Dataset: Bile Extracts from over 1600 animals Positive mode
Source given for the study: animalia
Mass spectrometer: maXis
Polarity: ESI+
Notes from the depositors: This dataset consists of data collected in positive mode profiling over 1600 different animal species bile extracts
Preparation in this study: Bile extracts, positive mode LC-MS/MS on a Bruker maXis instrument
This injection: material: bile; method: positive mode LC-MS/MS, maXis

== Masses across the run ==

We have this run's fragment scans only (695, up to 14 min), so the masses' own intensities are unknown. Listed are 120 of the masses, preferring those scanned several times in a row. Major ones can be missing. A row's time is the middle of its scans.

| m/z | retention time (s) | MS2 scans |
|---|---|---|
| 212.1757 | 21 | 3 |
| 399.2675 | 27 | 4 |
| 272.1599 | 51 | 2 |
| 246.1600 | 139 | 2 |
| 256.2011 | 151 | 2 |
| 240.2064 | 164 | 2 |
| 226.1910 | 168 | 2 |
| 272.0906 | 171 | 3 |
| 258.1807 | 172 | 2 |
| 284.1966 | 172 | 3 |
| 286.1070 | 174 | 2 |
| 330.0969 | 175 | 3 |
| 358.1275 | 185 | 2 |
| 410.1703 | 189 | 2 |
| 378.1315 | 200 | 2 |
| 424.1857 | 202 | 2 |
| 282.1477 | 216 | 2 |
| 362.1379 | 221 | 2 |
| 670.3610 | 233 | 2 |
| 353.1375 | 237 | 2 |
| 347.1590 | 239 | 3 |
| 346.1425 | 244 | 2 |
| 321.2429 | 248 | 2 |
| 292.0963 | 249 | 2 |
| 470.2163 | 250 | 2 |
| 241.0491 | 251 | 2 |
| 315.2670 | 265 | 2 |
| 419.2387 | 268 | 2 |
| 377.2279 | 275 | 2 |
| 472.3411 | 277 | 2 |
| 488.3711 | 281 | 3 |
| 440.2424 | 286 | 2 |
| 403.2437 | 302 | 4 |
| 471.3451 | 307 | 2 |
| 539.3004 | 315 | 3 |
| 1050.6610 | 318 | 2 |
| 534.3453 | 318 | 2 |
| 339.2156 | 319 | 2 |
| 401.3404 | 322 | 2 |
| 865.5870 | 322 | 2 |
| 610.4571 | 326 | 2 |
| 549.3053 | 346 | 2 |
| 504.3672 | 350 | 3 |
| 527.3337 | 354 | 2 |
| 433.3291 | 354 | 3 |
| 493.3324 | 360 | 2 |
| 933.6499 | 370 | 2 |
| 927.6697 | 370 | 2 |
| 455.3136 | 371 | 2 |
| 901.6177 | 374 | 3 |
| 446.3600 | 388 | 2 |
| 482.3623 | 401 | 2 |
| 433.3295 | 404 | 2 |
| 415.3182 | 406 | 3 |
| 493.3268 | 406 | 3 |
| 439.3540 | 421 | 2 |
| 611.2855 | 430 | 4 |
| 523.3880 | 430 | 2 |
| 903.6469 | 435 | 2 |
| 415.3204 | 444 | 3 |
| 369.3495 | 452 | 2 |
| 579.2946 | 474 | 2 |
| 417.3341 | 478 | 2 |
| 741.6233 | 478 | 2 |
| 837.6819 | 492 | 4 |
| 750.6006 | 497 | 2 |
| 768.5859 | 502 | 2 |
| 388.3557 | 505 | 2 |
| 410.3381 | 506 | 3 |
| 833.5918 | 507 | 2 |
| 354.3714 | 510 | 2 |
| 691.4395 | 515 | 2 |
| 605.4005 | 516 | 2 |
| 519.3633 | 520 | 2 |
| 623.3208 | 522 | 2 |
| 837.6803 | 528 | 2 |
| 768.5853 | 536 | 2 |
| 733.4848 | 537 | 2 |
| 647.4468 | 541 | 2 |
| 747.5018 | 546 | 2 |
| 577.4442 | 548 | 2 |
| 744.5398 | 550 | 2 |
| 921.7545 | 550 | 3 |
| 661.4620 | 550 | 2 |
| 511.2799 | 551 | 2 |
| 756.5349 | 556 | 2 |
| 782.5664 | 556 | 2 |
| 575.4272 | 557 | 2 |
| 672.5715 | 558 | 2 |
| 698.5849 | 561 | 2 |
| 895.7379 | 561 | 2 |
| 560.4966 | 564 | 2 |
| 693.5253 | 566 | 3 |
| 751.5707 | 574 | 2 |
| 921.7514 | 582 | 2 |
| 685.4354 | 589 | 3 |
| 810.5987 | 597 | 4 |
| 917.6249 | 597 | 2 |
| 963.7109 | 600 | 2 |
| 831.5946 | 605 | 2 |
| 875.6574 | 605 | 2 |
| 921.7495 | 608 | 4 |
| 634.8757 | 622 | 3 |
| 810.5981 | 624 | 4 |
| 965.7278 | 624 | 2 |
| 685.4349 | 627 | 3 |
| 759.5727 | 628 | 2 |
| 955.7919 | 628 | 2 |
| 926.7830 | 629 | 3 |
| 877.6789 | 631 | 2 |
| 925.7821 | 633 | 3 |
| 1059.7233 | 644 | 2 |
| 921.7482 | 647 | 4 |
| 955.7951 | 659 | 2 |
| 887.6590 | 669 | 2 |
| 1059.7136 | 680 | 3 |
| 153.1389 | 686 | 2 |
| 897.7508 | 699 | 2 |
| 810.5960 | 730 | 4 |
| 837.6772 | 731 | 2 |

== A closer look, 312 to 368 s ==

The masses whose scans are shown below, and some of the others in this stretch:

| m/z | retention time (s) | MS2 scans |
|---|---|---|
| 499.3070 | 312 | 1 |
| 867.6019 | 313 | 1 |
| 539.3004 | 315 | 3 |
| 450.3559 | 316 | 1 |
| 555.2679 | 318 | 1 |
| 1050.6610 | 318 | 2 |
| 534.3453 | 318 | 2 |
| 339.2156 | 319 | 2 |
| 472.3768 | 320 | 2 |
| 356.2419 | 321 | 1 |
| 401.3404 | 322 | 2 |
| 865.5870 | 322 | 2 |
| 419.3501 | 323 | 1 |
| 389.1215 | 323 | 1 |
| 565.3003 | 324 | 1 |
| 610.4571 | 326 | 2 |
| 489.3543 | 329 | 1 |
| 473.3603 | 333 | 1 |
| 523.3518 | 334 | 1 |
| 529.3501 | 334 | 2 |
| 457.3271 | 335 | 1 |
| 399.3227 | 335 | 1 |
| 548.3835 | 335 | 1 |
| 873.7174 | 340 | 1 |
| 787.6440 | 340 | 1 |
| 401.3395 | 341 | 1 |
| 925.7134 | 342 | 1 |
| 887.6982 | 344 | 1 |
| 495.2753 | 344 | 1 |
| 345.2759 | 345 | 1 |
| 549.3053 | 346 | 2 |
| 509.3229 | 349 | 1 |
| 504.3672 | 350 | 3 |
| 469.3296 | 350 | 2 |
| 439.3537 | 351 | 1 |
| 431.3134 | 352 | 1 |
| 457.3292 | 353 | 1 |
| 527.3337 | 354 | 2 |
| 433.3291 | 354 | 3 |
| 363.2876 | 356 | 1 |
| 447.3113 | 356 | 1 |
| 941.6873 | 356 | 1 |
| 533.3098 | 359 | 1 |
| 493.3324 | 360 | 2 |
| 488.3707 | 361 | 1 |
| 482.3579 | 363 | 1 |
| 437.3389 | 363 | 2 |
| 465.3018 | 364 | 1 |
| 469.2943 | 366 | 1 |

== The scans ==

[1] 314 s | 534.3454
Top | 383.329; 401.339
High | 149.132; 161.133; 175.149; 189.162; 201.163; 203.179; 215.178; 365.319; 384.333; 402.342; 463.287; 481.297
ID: Likely formula C27H48O7S ([M+NH4]+, ion C27H52NO7S+). (p = 0.91). Likely class: Steroids and steroid derivatives. This scan alone may not settle the call.
Peaks:
  481.297 C27H45O5S+ (loss of 2 H2O + NH3)
  463.287 C27H43O4S+
  215.178 C16H23+
  203.179 C15H23+
  201.163 C15H21+
  189.162 C14H21+
  175.149 C13H19+
  161.133 C12H17+
  149.132 C11H17+

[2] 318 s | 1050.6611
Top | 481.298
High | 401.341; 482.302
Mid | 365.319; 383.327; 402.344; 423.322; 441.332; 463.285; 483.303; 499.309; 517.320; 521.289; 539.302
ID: Comes out with scan 1, and the two masses fit one molecule, C27H48O7S, as [M+NH4]+ there and [2M+NH4]+ here. The ion is then C54H100NO14S2+.
Peaks:
  441.332 C29H45O3+
  423.322 C29H43O2+
  383.327 C27H43O+

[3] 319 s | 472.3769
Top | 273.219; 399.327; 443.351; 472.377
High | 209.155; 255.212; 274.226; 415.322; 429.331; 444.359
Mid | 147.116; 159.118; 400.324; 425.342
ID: Best ion formula, uncertain: C30H50NO3+. (p = 0.79).
Peaks:
  472.377 C30H50NO3+ precursor
  443.351 C29H47O3+ (loss of CH3N)
  425.342 C29H45O2+ (loss of CH5NO)
  415.322 C27H43O3+ (loss of C3H7N)
  400.324 C26H42NO2+ (loss of C4H8O)
  399.327 C27H43O2+ (loss of C3H7NO)
  273.219 C19H29O+
  255.212 C19H27+
  209.155 C13H21O2+
  147.116 C11H15+

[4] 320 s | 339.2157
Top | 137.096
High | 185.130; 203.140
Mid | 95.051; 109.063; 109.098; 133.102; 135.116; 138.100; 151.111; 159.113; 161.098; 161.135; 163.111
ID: Best ion formula, uncertain: C19H31O5+. This ion alone may not settle the call. (p = 0.80).
Peaks:
  185.130 C14H17+
  163.111 C11H15O+
  151.111 C10H15O+
  137.096 C9H13O+
  135.116 C10H15+
  133.102 C10H13+
  109.063 C7H9O+

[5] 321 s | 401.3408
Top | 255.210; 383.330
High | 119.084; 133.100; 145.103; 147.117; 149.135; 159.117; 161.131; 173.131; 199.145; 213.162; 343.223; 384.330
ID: The ion is C27H45O2+. (p = 0.99). Likely class: Steroids and steroid derivatives.
Peaks:
  383.330 C27H43O+ (loss of H2O)
  255.210 C19H27+
  213.162 C16H21+
  173.131 C13H17+
  161.131 C12H17+
  159.117 C12H15+
  147.117 C11H15+
  133.100 C10H13+
  119.084 C9H11+

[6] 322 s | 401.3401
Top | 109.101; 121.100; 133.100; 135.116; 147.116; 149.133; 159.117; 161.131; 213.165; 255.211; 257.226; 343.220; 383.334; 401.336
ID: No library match. Formula: undetermined. By mass alone: 159.117 C12H15+, 149.133 C11H17+, 109.101 C8H13+.

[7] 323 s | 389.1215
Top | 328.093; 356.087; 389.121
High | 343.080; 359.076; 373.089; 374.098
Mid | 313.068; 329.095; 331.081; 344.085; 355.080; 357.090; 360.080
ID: Artemetin, COc1ccc(-c2oc3cc(OC)c(OC)c(O)c3c(=O)c2OC)cc1OC or a close isomer (C20H20O8, [M+H]+). (p = 0.93). Likely class: Flavonoids.
Structure candidates for C20H20O8 [M+H]+, most likely first:
  Artemetin, COc1ccc(-c2oc3cc(OC)c(OC)c(O)c3c(=O)c2OC)cc1OC, p=0.20
  something else, p=0.80
Peaks:
  389.121 C20H21O8+ precursor
  373.089 C19H17O8+ (loss of CH4)
  359.076 C18H15O8+ (loss of C2H6)
  355.080 C19H15O7+
  343.080 C18H15O7+ (loss of C2H6O)
  331.081 C17H15O7+ (loss of C3H6O)
  313.068 C17H13O6+ (loss of C3H8O2)

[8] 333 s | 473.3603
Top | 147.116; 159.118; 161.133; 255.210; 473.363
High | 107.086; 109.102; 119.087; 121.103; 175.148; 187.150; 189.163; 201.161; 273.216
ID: The ion is C30H49O4+. (p = 1.00).
Peaks:
  473.363 C30H49O4+ precursor
  255.210 C19H27+
  189.163 C14H21+
  175.148 C13H19+
  161.133 C12H17+
  147.116 C11H15+
  109.102 C8H13+
  107.086 C8H11+

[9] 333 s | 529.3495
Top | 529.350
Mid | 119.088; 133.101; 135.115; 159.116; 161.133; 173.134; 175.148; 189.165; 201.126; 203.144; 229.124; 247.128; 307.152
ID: Best ion formula, uncertain: C32H49O6+. (p = 0.54).
Structure candidates for C32H48O6 [M+H]+, most likely first:
  CC(=O)OC1C(O)CC2(C)C(CCC3(C)C2C2OC2C2C4C5(CCC(C)C4(C)OC5=O)CCC23C)C1(C)C, p=0.09
  CC(=O)OC1CC2(C)C(CCC3(C)C2C2OC2C2C4C5(CCC(C)C4(C)OC5=O)CCC23C)C(C)(C)C1O, p=0.07
  CC(=O)OC1CC2(C)C(CC(=O)C3C4(C)CCC(O)C(C)C4CCC32C)C12CC2(CCC=C(C)C)C(=O)O, p=0.03
  something else, p=0.81
Peaks:
  529.350 C32H49O6+ precursor
  307.152 C17H23O5+
  229.124 C15H17O2+
  203.144 C14H19O+
  201.126 C14H17O+
  175.148 C13H19+
  161.133 C12H17+
  159.116 C12H15+
  135.115 C10H15+
  133.101 C10H13+

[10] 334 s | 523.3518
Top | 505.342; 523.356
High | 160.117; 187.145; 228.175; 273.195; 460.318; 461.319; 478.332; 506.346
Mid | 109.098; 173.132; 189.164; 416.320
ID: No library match. Formula: undetermined. Losses from the precursor: H2O to 505.342, CH3NO to 478.332.

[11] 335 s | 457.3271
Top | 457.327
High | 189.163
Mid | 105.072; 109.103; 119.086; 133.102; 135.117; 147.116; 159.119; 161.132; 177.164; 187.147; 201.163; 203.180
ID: The ion is C29H45O4+. (p = 1.00).
Peaks:
  457.327 C29H45O4+ precursor
  203.180 C15H23+
  201.163 C15H21+
  189.163 C14H21+
  187.147 C14H19+
  177.164 C13H21+
  161.132 C12H17+
  147.116 C11H15+
  135.117 C10H15+
  133.102 C10H13+
  119.086 C9H11+

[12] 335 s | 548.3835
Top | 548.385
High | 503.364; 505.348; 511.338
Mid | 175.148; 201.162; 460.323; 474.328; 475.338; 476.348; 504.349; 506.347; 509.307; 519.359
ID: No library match. Formula: undetermined. Losses from the precursor: CH3NO to 503.364.

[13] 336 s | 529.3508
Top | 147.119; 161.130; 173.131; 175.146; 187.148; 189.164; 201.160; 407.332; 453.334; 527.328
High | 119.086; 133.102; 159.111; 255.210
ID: Best ion formula, uncertain: C32H49O6+.

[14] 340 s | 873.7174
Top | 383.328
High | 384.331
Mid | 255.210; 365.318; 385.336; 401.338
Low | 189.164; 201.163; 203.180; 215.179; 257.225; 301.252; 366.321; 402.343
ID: Best ion formula, uncertain: C54H97O8+. (p = 0.77). Likely class: Steroids and steroid derivatives.
Structure candidates for C27H48O4 [2M+H]+, most likely first:
  CC(CCC(O)C(C)(C)O)C1CCC2C3C(O)CC4CC(O)CCC4(C)C3CCC12C, p=0.16
  CC(CO)CCCC(C)(O)C1CCC2C3CC(O)C4CC(O)CCC4(C)C3CCC21C, p=0.09
  CC(CCC(O)C(C)(C)O)C1CCC2C3CC(O)C4CC(O)CCC4(C)C3CCC12C (in silico), p=0.08
  something else, p=0.67
Peaks:
  401.338 C27H45O2+
  383.328 C27H43O+
  365.318 C27H41+
  255.210 C19H27+

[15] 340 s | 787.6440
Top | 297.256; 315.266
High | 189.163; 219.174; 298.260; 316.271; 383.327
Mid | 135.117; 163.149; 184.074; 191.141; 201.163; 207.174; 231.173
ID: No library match. Formula: undetermined. By mass alone: 163.149 C12H19+, 135.117 C10H15+.

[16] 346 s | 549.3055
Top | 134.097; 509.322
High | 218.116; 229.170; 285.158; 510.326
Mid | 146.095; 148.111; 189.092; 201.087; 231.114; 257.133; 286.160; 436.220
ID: The ion is C27H49O9S+. This scan alone may not settle the call. Much of the strong signal is not assigned to this ion.

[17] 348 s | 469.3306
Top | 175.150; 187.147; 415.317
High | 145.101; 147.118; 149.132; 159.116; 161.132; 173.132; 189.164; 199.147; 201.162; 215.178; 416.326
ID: Likely formula C30H44O4 ([M+H]+, ion C30H45O4+). (p = 0.75). Likely class: Prenol lipids.
Structure candidates for C30H44O4 [M+H]+, most likely first:
  CC1(C(=O)O)CCC2(C)CCC3(C)C(=C2C1)CC(=O)C1C2(C)CCC(=O)C(C)(C)C2CCC13C, p=0.07
  CC1(C)CCC23CCC4(C)C(CCC5C6(C)CC(=O)C(=O)C(C)(C)C6CCC54C)C2C1OC3=O, p=0.03
  something else, p=0.90
Peaks:
  415.317 C27H43O3+ (loss of C3H2O)
  215.178 C16H23+
  201.162 C15H21+
  199.147 C15H19+
  189.164 C14H21+
  187.147 C14H19+
  173.132 C13H17+
  161.132 C12H17+
  159.116 C12H15+
  149.132 C11H17+
  147.118 C11H15+
  145.101 C11H13+

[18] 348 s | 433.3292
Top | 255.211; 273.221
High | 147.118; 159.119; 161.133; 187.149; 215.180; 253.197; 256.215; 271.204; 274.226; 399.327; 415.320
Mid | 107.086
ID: The ion is C27H45O4+. (p = 1.00).
Peaks:
  415.320 C27H43O3+ (loss of H2O)
  273.221 C19H29O+
  271.204 C19H27O+
  255.211 C19H27+
  215.180 C16H23+
  187.149 C14H19+
  161.133 C12H17+
  147.118 C11H15+
  107.086 C8H11+

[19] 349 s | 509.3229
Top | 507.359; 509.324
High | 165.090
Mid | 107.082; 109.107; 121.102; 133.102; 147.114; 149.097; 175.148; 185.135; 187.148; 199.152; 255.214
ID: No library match. Formula: undetermined. By mass alone: 121.102 C9H13+.

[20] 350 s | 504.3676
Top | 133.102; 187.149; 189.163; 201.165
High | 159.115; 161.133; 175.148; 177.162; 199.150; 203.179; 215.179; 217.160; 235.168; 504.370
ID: Best ion formula, uncertain: C30H50NO5+. (p = 0.66).
Peaks:
  504.370 C30H50NO5+ precursor
  235.168 C15H23O2+
  217.160 C15H21O+
  215.179 C16H23+
  203.179 C15H23+
  189.163 C14H21+
  187.149 C14H19+
  177.162 C13H21+
  175.148 C13H19+
  161.133 C12H17+
  159.115 C12H15+
  133.102 C10H13+

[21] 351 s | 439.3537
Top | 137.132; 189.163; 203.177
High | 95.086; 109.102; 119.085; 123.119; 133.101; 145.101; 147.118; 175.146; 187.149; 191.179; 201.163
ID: The ion is C30H47O2+. (p = 1.00). Likely class: Prenol lipids.
Peaks:
  203.177 C15H23+
  201.163 C15H21+
  191.179 C14H23+
  189.163 C14H21+
  187.149 C14H19+
  175.146 C13H19+
  147.118 C11H15+
  145.101 C11H13+
  137.132 C10H17+
  133.101 C10H13+
  119.085 C9H11+
  109.102 C8H13+
  95.086 C7H11+

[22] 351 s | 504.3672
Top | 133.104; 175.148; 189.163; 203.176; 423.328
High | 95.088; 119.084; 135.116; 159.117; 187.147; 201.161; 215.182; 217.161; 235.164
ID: Best ion formula, uncertain: C28H51NNaO5+. This ion alone may not settle the call. (p = 0.65).
Peaks:
  235.164 C13H24NaO2+
  175.148 C13H19+
  159.117 C12H15+
  135.116 C10H15+
  119.084 C9H11+

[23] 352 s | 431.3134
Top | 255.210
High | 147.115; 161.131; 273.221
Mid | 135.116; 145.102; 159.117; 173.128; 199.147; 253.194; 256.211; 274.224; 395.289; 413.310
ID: The ion is C27H43O4+. (p = 1.00). Likely class: Steroids and steroid derivatives.
Peaks:
  273.221 C19H29O+
  255.210 C19H27+
  253.194 C19H25+
  199.147 C15H19+
  161.131 C12H17+
  159.117 C12H15+
  147.115 C11H15+
  145.102 C11H13+
  135.116 C10H15+

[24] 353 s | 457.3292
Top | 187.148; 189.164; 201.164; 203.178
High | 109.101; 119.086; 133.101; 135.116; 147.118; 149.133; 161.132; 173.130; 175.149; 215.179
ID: The ion is C29H45O4+. (p = 1.00).
Peaks:
  215.179 C16H23+
  203.178 C15H23+
  201.164 C15H21+
  189.164 C14H21+
  187.148 C14H19+
  175.149 C13H19+
  161.132 C12H17+
  149.133 C11H17+
  135.116 C10H15+
  133.101 C10H13+
  119.086 C9H11+
  109.101 C8H13+

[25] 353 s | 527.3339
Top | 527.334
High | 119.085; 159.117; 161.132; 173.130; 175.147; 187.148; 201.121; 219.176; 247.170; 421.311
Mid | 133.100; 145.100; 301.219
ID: Best ion formula, uncertain: C32H47O6+. (p = 0.61).
Peaks:
  527.334 C32H47O6+ precursor
  421.311 C29H41O2+
  247.170 C16H23O2+
  187.148 C14H19+
  175.147 C13H19+
  161.132 C12H17+
  159.117 C12H15+
  145.100 C11H13+
  133.100 C10H13+
  119.085 C9H11+

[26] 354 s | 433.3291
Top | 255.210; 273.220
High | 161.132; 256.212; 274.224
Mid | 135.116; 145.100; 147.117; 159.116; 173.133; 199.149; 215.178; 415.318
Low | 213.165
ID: The ion is C27H45O4+. (p = 1.00).
Peaks:
  415.318 C27H43O3+ (loss of H2O)
  273.220 C19H29O+
  255.210 C19H27+
  215.178 C16H23+
  199.149 C15H19+
  173.133 C13H17+
  161.132 C12H17+
  159.116 C12H15+
  147.117 C11H15+
  145.100 C11H13+
  135.116 C10H15+

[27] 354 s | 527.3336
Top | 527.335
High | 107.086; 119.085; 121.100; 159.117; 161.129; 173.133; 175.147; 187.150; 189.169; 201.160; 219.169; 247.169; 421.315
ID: Best ion formula, uncertain: C32H47O6+.

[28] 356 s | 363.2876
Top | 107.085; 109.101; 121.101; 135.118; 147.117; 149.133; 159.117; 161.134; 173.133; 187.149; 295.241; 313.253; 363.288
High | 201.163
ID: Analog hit: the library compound | COC(=O)CCC(C)C1CCC2C3CCC4C=CCCC4(C)C3CC(O)C12C | [M+H]+ | delta -26.0157 | -C2H2. 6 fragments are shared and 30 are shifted. Ion C23H39O3+, neutral C23H38O3. Treat the relationship as a lead only.
Peaks:
  363.288 C23H39O3+ precursor
  313.253 C22H33O+
  295.241 C22H31+
  201.163 C15H21+
  187.149 C14H19+
  173.133 C13H17+
  159.117 C12H15+
  149.133 C11H17+
  147.117 C11H15+
  135.118 C10H15+
  121.101 C9H13+
  109.101 C8H13+
  107.085 C8H11+

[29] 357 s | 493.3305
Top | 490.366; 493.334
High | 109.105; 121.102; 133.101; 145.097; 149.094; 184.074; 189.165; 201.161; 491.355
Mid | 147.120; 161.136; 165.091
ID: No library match. Formula: undetermined. By mass alone: 121.102 C9H13+.

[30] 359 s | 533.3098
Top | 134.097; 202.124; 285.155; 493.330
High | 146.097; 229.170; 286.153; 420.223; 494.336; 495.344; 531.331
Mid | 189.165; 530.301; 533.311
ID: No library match. Formula: undetermined. By mass alone: 146.097 C10H12N+, 134.097 C9H12N+.

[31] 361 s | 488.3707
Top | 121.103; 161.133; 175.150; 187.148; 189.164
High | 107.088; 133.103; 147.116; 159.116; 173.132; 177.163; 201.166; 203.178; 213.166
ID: The ion is C30H50NO4+. (p = 0.95).
Peaks:
  203.178 C15H23+
  189.164 C14H21+
  187.148 C14H19+
  177.163 C13H21+
  173.132 C13H17+
  161.133 C12H17+
  159.116 C12H15+
  147.116 C11H15+

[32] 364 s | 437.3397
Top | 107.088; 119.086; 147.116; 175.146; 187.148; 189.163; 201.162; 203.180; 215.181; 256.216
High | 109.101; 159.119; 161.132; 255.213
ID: The ion is C30H45O2+. (p = 0.99). Likely class: Prenol lipids.
Peaks:
  203.180 C15H23+
  201.162 C15H21+
  189.163 C14H21+
  187.148 C14H19+
  161.132 C12H17+
  147.116 C11H15+
  119.086 C9H11+
  109.101 C8H13+

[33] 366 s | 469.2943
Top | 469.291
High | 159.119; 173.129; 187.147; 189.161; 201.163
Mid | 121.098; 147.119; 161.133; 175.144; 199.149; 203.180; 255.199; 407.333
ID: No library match. Formula: undetermined.

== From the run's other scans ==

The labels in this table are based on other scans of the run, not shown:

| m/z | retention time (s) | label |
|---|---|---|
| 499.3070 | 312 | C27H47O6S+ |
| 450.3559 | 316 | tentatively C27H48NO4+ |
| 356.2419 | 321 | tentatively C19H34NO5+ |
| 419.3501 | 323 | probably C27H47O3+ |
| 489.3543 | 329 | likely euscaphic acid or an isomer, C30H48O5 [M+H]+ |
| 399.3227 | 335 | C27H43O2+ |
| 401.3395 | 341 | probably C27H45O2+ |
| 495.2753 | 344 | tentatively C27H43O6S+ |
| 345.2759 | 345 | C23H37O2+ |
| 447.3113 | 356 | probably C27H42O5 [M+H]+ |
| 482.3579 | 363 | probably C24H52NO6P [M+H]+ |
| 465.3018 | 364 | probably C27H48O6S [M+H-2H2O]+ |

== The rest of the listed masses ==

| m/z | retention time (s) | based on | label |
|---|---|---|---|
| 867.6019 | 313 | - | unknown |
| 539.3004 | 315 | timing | probably [M+Na]+ of the molecule that gives 534.3453 (C27H48O7S) |
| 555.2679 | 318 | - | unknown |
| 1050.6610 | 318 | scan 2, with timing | probably [2M+NH4]+ of the molecule that gives 534.3453 (C27H48O7S) |
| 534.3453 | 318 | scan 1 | probably C27H48O7S [M+NH4]+ |
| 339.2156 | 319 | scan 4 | tentatively C19H31O5+ |
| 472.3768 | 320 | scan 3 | tentatively C30H50NO3+ |
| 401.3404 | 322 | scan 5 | C27H45O2+ |
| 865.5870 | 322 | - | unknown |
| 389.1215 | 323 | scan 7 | Artemetin or an isomer, C20H20O8 [M+H]+ |
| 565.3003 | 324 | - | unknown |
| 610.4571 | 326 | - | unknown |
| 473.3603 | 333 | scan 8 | C30H49O4+ |
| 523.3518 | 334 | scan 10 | unknown |
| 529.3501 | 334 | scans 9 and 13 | tentatively C32H49O6+ |
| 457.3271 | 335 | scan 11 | C29H45O4+ |
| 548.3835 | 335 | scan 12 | unknown |
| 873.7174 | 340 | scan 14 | tentatively C54H97O8+ |
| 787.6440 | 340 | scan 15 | unknown |
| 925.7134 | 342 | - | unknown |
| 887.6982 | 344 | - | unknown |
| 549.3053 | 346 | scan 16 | probably C27H49O9S+ (the spectrum may be mixed) |
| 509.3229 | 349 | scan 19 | unknown |
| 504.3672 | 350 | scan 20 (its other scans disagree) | tentatively C30H50NO5+ |
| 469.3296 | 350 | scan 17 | probably C30H44O4 [M+H]+ |
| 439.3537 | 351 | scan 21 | C30H47O2+ |
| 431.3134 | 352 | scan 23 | C27H43O4+ |
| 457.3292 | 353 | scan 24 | C29H45O4+ |
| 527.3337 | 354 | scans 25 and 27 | tentatively C32H47O6+ |
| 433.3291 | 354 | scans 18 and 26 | C27H45O4+ |
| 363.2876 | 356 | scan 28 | probably C23H38O3 [M+H]+ |
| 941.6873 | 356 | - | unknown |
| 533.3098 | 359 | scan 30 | unknown |
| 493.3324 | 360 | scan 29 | unknown |
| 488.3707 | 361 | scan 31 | C30H50NO4+ |
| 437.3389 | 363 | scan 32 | C30H45O2+ |
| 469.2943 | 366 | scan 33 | unknown |

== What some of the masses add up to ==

- At 318 s, 3 masses probably come from one molecule, C27H48O7S: 534.3453 [M+NH4]+, 539.3004 [M+Na]+ and 1050.6610 [2M+NH4]+.